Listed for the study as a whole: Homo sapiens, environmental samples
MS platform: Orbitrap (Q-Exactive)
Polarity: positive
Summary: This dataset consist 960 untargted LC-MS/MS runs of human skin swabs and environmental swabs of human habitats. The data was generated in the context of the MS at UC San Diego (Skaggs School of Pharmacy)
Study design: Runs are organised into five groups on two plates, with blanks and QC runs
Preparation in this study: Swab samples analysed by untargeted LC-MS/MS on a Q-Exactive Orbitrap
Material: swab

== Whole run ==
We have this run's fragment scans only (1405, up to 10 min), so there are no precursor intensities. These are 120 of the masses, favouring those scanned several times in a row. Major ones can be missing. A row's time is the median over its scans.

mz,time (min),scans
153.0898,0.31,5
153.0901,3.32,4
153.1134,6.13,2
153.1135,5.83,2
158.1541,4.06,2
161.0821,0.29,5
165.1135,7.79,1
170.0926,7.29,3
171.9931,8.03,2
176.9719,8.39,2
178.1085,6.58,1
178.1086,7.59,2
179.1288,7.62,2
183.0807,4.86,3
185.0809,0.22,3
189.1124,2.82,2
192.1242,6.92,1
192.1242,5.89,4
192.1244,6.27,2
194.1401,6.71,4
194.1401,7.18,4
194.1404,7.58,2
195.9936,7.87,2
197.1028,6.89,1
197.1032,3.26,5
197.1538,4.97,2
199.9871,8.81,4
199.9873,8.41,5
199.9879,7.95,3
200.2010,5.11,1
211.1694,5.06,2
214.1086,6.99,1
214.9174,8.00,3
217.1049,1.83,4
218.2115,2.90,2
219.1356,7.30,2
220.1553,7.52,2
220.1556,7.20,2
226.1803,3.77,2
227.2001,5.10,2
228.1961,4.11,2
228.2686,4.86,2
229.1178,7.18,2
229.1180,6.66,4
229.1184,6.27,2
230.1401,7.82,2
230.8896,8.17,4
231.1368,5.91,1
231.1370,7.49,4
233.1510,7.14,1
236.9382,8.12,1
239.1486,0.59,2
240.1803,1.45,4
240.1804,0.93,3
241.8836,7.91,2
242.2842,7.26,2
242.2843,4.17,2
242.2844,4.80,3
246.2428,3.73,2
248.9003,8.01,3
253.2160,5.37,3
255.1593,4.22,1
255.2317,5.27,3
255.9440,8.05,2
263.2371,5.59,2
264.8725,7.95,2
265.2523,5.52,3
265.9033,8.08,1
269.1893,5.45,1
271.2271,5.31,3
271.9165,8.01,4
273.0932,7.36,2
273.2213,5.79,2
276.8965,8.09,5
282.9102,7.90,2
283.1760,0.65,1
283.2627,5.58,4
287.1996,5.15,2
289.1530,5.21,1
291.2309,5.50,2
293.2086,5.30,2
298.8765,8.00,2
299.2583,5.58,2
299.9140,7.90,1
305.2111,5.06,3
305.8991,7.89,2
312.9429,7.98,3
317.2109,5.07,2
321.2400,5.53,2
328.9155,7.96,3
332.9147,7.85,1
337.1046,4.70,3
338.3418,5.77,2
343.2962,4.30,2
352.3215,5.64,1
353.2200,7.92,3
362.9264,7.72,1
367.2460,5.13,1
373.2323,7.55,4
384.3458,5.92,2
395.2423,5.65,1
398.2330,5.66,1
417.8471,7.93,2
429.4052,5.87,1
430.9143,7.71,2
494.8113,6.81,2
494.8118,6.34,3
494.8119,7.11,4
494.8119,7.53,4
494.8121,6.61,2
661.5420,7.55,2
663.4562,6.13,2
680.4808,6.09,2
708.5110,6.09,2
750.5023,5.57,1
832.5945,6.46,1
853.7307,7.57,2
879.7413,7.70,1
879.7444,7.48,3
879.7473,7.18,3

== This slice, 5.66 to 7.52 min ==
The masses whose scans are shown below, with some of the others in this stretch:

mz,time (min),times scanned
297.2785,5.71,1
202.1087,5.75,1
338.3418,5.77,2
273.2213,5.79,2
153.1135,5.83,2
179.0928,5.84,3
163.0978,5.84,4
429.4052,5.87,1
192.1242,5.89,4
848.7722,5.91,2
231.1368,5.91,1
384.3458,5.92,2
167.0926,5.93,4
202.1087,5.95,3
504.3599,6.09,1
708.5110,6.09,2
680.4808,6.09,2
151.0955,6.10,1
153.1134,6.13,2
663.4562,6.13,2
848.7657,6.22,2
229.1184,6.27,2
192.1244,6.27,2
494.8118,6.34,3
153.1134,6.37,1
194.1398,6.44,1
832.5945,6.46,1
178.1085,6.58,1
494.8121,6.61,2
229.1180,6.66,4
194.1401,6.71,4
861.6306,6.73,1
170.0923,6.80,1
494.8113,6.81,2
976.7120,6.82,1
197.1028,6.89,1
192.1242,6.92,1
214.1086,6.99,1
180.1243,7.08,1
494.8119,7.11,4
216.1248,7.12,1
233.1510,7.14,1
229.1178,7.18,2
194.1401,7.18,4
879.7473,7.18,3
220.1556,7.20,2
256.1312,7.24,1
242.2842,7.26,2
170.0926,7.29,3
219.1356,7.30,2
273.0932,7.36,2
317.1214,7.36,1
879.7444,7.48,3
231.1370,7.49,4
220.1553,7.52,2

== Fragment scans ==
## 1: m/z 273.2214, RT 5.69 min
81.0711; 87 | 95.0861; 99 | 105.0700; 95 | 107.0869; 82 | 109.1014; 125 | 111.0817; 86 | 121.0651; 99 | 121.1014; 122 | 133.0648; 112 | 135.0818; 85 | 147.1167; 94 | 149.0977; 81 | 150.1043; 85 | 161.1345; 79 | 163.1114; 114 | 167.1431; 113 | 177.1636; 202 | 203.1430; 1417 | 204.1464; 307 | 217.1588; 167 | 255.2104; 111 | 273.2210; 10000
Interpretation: C19H29O+; most likely C19H28O as [M+H]+. No structure assigned.
Assigned peaks: m/z 273.2210 C19H29O+ (precursor); m/z 217.1588 C15H21O+; m/z 203.1430 C14H19O+; m/z 177.1636 C13H21+; m/z 167.1431 C11H19O+; m/z 163.1114 C11H15O+; m/z 147.1167 C11H15+; m/z 135.0818 C9H11O+; m/z 133.0648 C9H9O+; m/z 121.1014 C9H13+; m/z 121.0651 C8H9O+; m/z 111.0817 C7H11O+; m/z 109.1014 C8H13+; m/z 105.0700 C8H9+; m/z 95.0861 C7H11+; m/z 81.0711 C6H9+

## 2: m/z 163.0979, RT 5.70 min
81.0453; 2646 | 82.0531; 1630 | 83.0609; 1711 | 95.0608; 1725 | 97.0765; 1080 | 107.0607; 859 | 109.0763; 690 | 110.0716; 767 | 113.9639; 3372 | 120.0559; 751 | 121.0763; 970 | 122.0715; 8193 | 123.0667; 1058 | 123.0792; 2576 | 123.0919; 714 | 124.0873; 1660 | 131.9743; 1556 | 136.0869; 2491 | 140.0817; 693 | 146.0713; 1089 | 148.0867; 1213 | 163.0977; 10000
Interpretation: Ion formula C8H11N4+; adduct and structure open.
Assigned peaks: m/z 163.0977 C8H11N4+ (precursor); m/z 146.0713 C8H8N3+; m/z 136.0869 C7H10N3+; m/z 124.0873 C6H10N3+; m/z 123.0919 C7H11N2+; m/z 123.0792 C6H9N3+•; m/z 123.0667 C5H7N4+; m/z 122.0715 C6H8N3+; m/z 121.0763 C7H9N2+; m/z 120.0559 C6H6N3+; m/z 110.0716 C5H8N3+; m/z 109.0763 C6H9N2+; m/z 107.0607 C6H7N2+; m/z 97.0765 C5H9N2+; m/z 95.0608 C5H7N2+; m/z 83.0609 C4H7N2+; m/z 81.0453 C4H5N2+

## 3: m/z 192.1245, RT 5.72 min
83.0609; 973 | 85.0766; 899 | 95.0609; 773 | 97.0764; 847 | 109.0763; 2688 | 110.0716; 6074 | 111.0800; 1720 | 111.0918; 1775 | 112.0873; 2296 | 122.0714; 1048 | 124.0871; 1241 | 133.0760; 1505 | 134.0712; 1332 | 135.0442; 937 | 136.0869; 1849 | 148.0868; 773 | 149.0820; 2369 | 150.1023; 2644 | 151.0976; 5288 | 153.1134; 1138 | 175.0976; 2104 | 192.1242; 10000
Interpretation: Ion formula C9H14N5+; adduct and structure open.
Assigned peaks: m/z 192.1242 C9H14N5+ (precursor); m/z 175.0976 C9H11N4+; m/z 153.1134 C7H13N4+; m/z 151.0976 C7H11N4+; m/z 150.1023 C8H12N3+; m/z 149.0820 C7H9N4+; m/z 148.0868 C8H10N3+; m/z 136.0869 C7H10N3+; m/z 134.0712 C7H8N3+; m/z 133.0760 C8H9N2+; m/z 124.0871 C6H10N3+; m/z 122.0714 C6H8N3+; m/z 112.0873 C5H10N3+; m/z 111.0918 C6H11N2+; m/z 110.0716 C5H8N3+; m/z 109.0763 C6H9N2+; m/z 97.0764 C5H9N2+; m/z 95.0609 C5H7N2+; m/z 85.0766 C4H9N2+; m/z 83.0609 C4H7N2+

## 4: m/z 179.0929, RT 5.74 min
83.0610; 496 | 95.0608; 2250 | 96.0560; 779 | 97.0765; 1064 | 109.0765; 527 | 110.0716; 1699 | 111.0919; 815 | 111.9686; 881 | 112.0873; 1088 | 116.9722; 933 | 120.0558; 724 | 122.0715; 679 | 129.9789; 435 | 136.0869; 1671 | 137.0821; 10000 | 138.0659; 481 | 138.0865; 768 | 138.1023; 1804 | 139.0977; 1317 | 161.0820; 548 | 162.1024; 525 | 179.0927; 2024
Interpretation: Ion formula C8H11N4O+; adduct and structure open.
Assigned peaks: m/z 179.0927 C8H11N4O+ (precursor); m/z 161.0820 C8H9N4+; m/z 138.0659 C6H8N3O+; m/z 137.0821 C6H9N4+; m/z 136.0869 C7H10N3+; m/z 122.0715 C6H8N3+; m/z 120.0558 C6H6N3+; m/z 112.0873 C5H10N3+; m/z 111.0919 C6H11N2+; m/z 110.0716 C5H8N3+; m/z 109.0765 C6H9N2+; m/z 97.0765 C5H9N2+; m/z 96.0560 C4H6N3+; m/z 95.0608 C5H7N2+; m/z 83.0610 C4H7N2+

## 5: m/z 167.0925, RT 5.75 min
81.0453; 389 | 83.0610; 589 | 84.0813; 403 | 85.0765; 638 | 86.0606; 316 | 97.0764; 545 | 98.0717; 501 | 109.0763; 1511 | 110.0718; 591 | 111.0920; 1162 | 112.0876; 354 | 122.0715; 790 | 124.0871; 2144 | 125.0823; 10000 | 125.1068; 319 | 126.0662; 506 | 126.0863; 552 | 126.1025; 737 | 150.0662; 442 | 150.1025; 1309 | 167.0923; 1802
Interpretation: Ion formula C7H11N4O+; adduct and structure open. Likely class: Organonitrogen compounds.
Assigned peaks: m/z 167.0923 C7H11N4O+ (precursor); m/z 150.0662 C7H8N3O+; m/z 126.0662 C5H8N3O+; m/z 125.0823 C5H9N4+; m/z 124.0871 C6H10N3+; m/z 122.0715 C6H8N3+; m/z 111.0920 C6H11N2+; m/z 110.0718 C5H8N3+; m/z 109.0763 C6H9N2+; m/z 98.0717 C4H8N3+; m/z 97.0764 C5H9N2+; m/z 85.0765 C4H9N2+; m/z 84.0813 C5H10N+; m/z 83.0610 C4H7N2+

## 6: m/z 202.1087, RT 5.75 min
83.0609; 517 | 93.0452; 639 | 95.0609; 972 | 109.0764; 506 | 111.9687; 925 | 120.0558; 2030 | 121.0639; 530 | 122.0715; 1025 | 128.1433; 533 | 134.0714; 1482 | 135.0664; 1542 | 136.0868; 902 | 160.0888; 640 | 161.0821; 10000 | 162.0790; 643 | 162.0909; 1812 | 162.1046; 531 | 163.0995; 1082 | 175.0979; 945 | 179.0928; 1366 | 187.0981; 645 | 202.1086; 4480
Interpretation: Ion formula C10H12N5+; adduct and structure open.
Assigned peaks: m/z 202.1086 C10H12N5+ (precursor); m/z 175.0979 C9H11N4+; m/z 162.0909 C8H10N4+•; m/z 161.0821 C8H9N4+; m/z 136.0868 C7H10N3+; m/z 135.0664 C6H7N4+; m/z 134.0714 C7H8N3+; m/z 122.0715 C6H8N3+; m/z 120.0558 C6H6N3+; m/z 109.0764 C6H9N2+; m/z 95.0609 C5H7N2+; m/z 93.0452 C5H5N2+; m/z 83.0609 C4H7N2+

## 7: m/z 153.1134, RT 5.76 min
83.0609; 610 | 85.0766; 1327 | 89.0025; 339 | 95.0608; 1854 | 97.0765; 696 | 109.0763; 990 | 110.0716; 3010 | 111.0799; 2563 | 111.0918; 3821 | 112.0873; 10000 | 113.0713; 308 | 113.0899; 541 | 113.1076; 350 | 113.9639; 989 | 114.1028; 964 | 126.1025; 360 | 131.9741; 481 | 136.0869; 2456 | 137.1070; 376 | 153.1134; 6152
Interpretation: Ion formula C7H13N4+; adduct and structure open.
Assigned peaks: m/z 153.1134 C7H13N4+ (precursor); m/z 136.0869 C7H10N3+; m/z 114.1028 C5H12N3+; m/z 112.0873 C5H10N3+; m/z 111.0918 C6H11N2+; m/z 110.0716 C5H8N3+; m/z 109.0763 C6H9N2+; m/z 97.0765 C5H9N2+; m/z 95.0608 C5H7N2+; m/z 85.0766 C4H9N2+; m/z 83.0609 C4H7N2+

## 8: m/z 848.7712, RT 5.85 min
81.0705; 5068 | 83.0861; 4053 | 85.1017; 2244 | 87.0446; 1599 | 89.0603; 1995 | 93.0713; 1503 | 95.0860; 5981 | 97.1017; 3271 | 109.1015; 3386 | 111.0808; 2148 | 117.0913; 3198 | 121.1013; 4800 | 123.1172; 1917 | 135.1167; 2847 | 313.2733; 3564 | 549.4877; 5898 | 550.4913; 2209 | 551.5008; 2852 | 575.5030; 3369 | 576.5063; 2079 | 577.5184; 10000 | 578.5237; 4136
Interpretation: [M+NH4]+ of TG 50:2, C53H98O6 (rule-based lipid annotation). Sum composition; the individual chains are not resolved.
Assigned peaks: m/z 549.4877 C35H65O4+; m/z 135.1167 C10H15+; m/z 123.1172 C9H15+; m/z 121.1013 C9H13+; m/z 117.0913 C6H13O2+; m/z 111.0808 C7H11O+; m/z 109.1015 C8H13+; m/z 97.1017 C7H13+; m/z 95.0860 C7H11+; m/z 87.0446 C4H7O2+; m/z 85.1017 C6H13+; m/z 83.0861 C6H11+; m/z 81.0705 C6H9+

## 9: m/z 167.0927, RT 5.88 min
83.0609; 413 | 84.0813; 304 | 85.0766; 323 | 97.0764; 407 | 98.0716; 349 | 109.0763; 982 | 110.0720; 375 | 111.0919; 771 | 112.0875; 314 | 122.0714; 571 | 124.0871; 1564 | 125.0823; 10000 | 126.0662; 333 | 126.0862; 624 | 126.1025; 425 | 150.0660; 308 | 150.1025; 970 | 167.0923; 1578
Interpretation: C7H11N4O+; most likely C7H10N4O as [M+H]+. No structure assigned. Likely class: Organonitrogen compounds.
Assigned peaks: m/z 167.0923 C7H11N4O+ (precursor); m/z 125.0823 C5H9N4+; m/z 124.0871 C6H10N3+; m/z 122.0714 C6H8N3+; m/z 111.0919 C6H11N2+; m/z 109.0763 C6H9N2+; m/z 97.0764 C5H9N2+; m/z 83.0609 C4H7N2+
Chance of each structure for C7H10N4O [M+H]+: CC(=O)Nc1nc(C)nc(C)n1 (in silico): 6%; CC(=O)Nc1nnc(C)c(C)n1 (in silico): 5%; N-[6-(methylamino)pyrimidin-4-yl]acetamide, CNc1cc(NC(C)=O)ncn1: 4%; something else: 85%

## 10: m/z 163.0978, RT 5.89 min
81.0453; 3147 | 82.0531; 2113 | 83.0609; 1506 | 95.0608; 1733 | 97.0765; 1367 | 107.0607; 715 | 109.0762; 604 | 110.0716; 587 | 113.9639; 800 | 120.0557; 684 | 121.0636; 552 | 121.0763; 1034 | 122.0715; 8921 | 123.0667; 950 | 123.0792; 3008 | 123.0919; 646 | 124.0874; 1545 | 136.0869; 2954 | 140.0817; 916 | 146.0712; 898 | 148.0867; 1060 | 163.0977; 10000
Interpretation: Ion formula C8H11N4+; adduct and structure open.
Assigned peaks: m/z 163.0977 C8H11N4+ (precursor); m/z 146.0712 C8H8N3+; m/z 136.0869 C7H10N3+; m/z 124.0874 C6H10N3+; m/z 123.0919 C7H11N2+; m/z 123.0792 C6H9N3+•; m/z 123.0667 C5H7N4+; m/z 122.0715 C6H8N3+; m/z 121.0763 C7H9N2+; m/z 120.0557 C6H6N3+; m/z 110.0716 C5H8N3+; m/z 109.0762 C6H9N2+; m/z 107.0607 C6H7N2+; m/z 97.0765 C5H9N2+; m/z 95.0608 C5H7N2+; m/z 83.0609 C4H7N2+; m/z 81.0453 C4H5N2+

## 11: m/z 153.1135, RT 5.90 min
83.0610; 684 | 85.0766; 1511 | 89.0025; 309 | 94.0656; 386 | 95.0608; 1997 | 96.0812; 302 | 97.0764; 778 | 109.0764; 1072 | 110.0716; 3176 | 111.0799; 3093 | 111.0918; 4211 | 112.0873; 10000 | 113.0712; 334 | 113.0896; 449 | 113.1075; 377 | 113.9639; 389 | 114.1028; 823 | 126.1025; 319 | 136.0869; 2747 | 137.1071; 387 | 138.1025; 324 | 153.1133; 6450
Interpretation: Ion formula C7H13N4+; adduct and structure open.
Assigned peaks: m/z 153.1133 C7H13N4+ (precursor); m/z 136.0869 C7H10N3+; m/z 114.1028 C5H12N3+; m/z 112.0873 C5H10N3+; m/z 111.0918 C6H11N2+; m/z 110.0716 C5H8N3+; m/z 109.0764 C6H9N2+; m/z 97.0764 C5H9N2+; m/z 95.0608 C5H7N2+; m/z 85.0766 C4H9N2+; m/z 83.0610 C4H7N2+

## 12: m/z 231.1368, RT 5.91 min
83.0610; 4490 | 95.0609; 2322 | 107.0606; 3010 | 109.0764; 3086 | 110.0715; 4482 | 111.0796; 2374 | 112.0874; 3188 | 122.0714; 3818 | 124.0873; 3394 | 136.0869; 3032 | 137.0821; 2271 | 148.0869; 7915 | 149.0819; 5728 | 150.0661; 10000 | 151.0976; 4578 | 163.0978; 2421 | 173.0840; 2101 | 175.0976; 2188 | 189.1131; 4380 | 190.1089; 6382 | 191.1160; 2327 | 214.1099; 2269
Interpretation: Precursor loses NH3 to 214.1099. Small ions: 148.0869 C8H10N3+, 136.0869 C7H10N3+, 124.0873 C6H10N3+, 122.0714 C6H8N3+, 112.0874 C5H10N3+, 110.0715 C5H8N3+, 109.0764 C6H9N2+, 95.0609 C5H7N2+, 83.0610 C4H7N2+.

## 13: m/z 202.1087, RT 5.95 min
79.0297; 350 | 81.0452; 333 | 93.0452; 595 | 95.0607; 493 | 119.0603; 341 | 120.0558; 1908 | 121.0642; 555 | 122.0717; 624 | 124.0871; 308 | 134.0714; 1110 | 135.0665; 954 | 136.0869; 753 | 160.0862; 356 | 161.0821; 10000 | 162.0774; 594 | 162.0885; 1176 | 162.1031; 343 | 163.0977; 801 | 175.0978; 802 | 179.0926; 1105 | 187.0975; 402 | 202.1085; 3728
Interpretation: Ion formula C10H12N5+; adduct and structure open.
Assigned peaks: m/z 202.1085 C10H12N5+ (precursor); m/z 175.0978 C9H11N4+; m/z 163.0977 C8H11N4+; m/z 162.0774 C7H8N5+; m/z 161.0821 C8H9N4+; m/z 136.0869 C7H10N3+; m/z 135.0665 C6H7N4+; m/z 134.0714 C7H8N3+; m/z 122.0717 C6H8N3+; m/z 120.0558 C6H6N3+; m/z 95.0607 C5H7N2+; m/z 93.0452 C5H5N2+

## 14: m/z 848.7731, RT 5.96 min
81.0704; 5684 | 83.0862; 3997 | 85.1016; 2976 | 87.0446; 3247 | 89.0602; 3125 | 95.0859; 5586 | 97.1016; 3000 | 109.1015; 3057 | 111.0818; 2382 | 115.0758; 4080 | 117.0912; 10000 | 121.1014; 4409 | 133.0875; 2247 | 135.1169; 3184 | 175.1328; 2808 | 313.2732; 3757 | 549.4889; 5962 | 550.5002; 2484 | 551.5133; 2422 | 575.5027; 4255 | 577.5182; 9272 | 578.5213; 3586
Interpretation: triacylglycerol; TG 50:2; C53H98O6; [M+NH4]+.
Assigned peaks: m/z 549.4889 C35H65O4+; m/z 175.1328 C9H19O3+; m/z 135.1169 C10H15+; m/z 121.1014 C9H13+; m/z 117.0912 C6H13O2+; m/z 115.0758 C6H11O2+; m/z 111.0818 C7H11O+; m/z 109.1015 C8H13+; m/z 97.1016 C7H13+; m/z 95.0859 C7H11+; m/z 87.0446 C4H7O2+; m/z 85.1016 C6H13+; m/z 83.0862 C6H11+; m/z 81.0704 C6H9+

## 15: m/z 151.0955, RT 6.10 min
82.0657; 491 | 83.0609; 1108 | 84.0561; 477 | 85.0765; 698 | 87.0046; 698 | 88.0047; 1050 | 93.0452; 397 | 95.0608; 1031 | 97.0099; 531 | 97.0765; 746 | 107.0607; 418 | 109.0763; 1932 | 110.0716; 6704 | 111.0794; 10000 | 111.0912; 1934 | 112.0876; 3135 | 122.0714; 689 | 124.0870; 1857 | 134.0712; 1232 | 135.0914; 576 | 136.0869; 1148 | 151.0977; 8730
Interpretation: Small ions: 112.0876 C5H10N3+, 97.0765 C5H9N2+, 85.0765 C4H9N2+, 83.0609 C4H7N2+.

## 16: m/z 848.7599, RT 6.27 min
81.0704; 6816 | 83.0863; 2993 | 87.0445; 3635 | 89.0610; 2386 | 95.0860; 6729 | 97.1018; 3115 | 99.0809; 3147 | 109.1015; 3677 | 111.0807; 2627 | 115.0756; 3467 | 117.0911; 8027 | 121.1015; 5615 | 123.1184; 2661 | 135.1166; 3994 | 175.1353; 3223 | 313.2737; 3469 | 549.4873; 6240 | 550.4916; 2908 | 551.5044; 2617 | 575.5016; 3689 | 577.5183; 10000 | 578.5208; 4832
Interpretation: Ion formula C53H100NO6+; adduct and structure open. Likely class: Glycerolipids. The selected precursor is its M+2 isotope peak.

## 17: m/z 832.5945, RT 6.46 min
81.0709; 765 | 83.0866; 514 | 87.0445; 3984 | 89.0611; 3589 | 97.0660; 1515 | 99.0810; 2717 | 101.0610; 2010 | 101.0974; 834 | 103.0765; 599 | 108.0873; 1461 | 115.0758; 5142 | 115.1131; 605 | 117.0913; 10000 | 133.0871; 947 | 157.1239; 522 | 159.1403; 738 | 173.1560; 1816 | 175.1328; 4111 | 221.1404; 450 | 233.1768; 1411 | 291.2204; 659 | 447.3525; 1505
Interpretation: Small ions: 117.0913 C6H13O2+, 115.0758 C6H11O2+, 99.0810 C6H11O+, 87.0445 C4H7O2+.

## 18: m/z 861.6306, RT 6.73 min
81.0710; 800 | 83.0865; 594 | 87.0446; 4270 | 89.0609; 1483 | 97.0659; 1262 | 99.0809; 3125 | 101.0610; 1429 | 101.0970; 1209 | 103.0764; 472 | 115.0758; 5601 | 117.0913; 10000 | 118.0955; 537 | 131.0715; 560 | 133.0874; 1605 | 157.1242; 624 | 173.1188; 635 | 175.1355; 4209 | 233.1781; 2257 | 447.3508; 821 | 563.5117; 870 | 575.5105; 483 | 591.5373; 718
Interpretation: Small ions: 117.0913 C6H13O2+, 115.0758 C6H11O2+, 101.0970 C6H13O+, 99.0809 C6H11O+, 87.0446 C4H7O2+.

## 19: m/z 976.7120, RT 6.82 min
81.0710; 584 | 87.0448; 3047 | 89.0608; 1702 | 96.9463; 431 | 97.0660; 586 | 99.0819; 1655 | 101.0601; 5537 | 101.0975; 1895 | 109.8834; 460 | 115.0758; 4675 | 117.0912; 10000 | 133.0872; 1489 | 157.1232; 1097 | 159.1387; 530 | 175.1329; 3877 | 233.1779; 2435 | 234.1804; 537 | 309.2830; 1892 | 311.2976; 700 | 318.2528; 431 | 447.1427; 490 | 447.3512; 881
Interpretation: Small ions: 159.1387 C9H19O2+, 157.1232 C9H17O2+, 117.0912 C6H13O2+, 115.0758 C6H11O2+, 101.0601 C5H9O2+, 87.0448 C4H7O2+.

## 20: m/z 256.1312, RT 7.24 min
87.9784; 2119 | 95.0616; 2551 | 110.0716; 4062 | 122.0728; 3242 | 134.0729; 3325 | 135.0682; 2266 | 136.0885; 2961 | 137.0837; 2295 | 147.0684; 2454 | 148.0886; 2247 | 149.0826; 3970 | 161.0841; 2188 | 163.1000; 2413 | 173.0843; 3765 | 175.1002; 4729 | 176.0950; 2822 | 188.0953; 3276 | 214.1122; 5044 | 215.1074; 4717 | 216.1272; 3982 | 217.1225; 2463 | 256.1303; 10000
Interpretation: Small ions: 149.0826 C7H9N4+, 110.0716 C5H8N3+.

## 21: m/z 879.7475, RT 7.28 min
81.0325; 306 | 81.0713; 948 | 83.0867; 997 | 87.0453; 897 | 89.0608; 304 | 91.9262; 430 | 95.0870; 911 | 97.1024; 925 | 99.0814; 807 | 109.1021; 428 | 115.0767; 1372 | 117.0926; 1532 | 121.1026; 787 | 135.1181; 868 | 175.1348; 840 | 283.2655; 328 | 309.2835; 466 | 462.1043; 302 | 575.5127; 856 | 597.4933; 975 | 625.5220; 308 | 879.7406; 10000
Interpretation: Small ions: 109.1021 C8H13+.

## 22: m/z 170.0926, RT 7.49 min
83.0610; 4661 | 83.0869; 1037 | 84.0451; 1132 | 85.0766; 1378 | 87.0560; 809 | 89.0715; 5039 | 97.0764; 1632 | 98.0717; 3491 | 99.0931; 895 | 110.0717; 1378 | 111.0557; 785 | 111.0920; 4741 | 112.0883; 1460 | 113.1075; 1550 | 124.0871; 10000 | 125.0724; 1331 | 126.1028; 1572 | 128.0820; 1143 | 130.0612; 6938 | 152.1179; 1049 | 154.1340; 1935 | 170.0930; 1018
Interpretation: C7H12N3O2+; most likely C7H11N3O2 as [M+H]+. No structure assigned.
Assigned peaks: m/z 170.0930 C7H12N3O2+ (precursor); m/z 130.0612 C4H8N3O2+; m/z 128.0820 C5H10N3O+; m/z 126.1028 C6H12N3+; m/z 124.0871 C6H10N3+; m/z 111.0920 C6H11N2+; m/z 111.0557 C5H7N2O+; m/z 110.0717 C5H8N3+; m/z 98.0717 C4H8N3+; m/z 97.0764 C5H9N2+; m/z 89.0715 C3H9N2O+; m/z 87.0560 C3H7N2O+; m/z 85.0766 C4H9N2+; m/z 84.0451 C4H6NO+; m/z 83.0610 C4H7N2+

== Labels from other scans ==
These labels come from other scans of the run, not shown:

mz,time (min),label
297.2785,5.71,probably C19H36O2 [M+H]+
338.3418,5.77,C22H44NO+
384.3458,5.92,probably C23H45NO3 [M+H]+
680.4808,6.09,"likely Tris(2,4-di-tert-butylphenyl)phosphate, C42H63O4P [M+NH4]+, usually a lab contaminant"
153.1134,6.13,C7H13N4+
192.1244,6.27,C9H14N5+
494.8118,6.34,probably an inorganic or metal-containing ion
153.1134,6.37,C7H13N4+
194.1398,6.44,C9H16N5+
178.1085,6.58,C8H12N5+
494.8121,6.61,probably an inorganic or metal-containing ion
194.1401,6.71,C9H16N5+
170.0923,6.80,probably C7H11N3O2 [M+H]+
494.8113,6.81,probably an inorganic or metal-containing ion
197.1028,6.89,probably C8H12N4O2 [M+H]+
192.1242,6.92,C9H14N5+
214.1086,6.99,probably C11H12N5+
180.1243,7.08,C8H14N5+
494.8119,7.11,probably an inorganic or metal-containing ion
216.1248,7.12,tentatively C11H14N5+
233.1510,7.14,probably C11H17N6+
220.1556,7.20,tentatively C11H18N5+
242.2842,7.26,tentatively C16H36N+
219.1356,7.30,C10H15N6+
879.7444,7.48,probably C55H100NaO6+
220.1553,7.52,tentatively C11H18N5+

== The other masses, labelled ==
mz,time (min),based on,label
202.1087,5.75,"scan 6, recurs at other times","C10H12N5+ (perhaps background, or a peak's tail)"
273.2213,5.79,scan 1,probably C19H28O [M+H]+
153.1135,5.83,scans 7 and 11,C7H13N4+
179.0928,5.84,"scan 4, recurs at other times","C8H11N4O+ (perhaps background, or a peak's tail)"
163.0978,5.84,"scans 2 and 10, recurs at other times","C8H11N4+ (perhaps background, or a peak's tail)"
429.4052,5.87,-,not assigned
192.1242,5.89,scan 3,C9H14N5+
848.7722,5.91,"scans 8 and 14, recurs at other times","TG 50:2, C53H98O6 [M+NH4]+ (perhaps background, or a peak's tail)"
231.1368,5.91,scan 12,not assigned
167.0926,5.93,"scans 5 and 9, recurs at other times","probably C7H10N4O [M+H]+ (perhaps background, or a peak's tail)"
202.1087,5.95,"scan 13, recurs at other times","C10H12N5+ (perhaps background, or a peak's tail)"
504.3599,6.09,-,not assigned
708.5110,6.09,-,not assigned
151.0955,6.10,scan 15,not assigned
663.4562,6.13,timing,"probably [M+H]+ of the molecule that gives 680.4808 (likely Tris(2,4-di-tert-butylphenyl)phosphate), usually a lab contaminant"
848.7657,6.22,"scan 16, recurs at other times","perhaps an isotope peak of C53H100NO6+ (perhaps background, or a peak's tail)"
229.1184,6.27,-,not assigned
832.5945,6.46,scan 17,not assigned
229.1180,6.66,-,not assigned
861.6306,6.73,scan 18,not assigned
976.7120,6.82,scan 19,not assigned
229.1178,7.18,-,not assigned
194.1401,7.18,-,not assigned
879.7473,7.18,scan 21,not assigned
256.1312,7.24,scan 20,not assigned
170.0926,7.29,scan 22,probably C7H11N3O2 [M+H]+
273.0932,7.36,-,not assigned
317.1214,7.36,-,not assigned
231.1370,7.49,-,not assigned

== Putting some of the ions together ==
- At 6.09 min, 2 masses probably come from one molecule, likely Tris(2,4-di-tert-butylphenyl)phosphate (C42H63O4P), usually a lab contaminant: 680.4808 [M+NH4]+ and 663.4562 [M+H]+.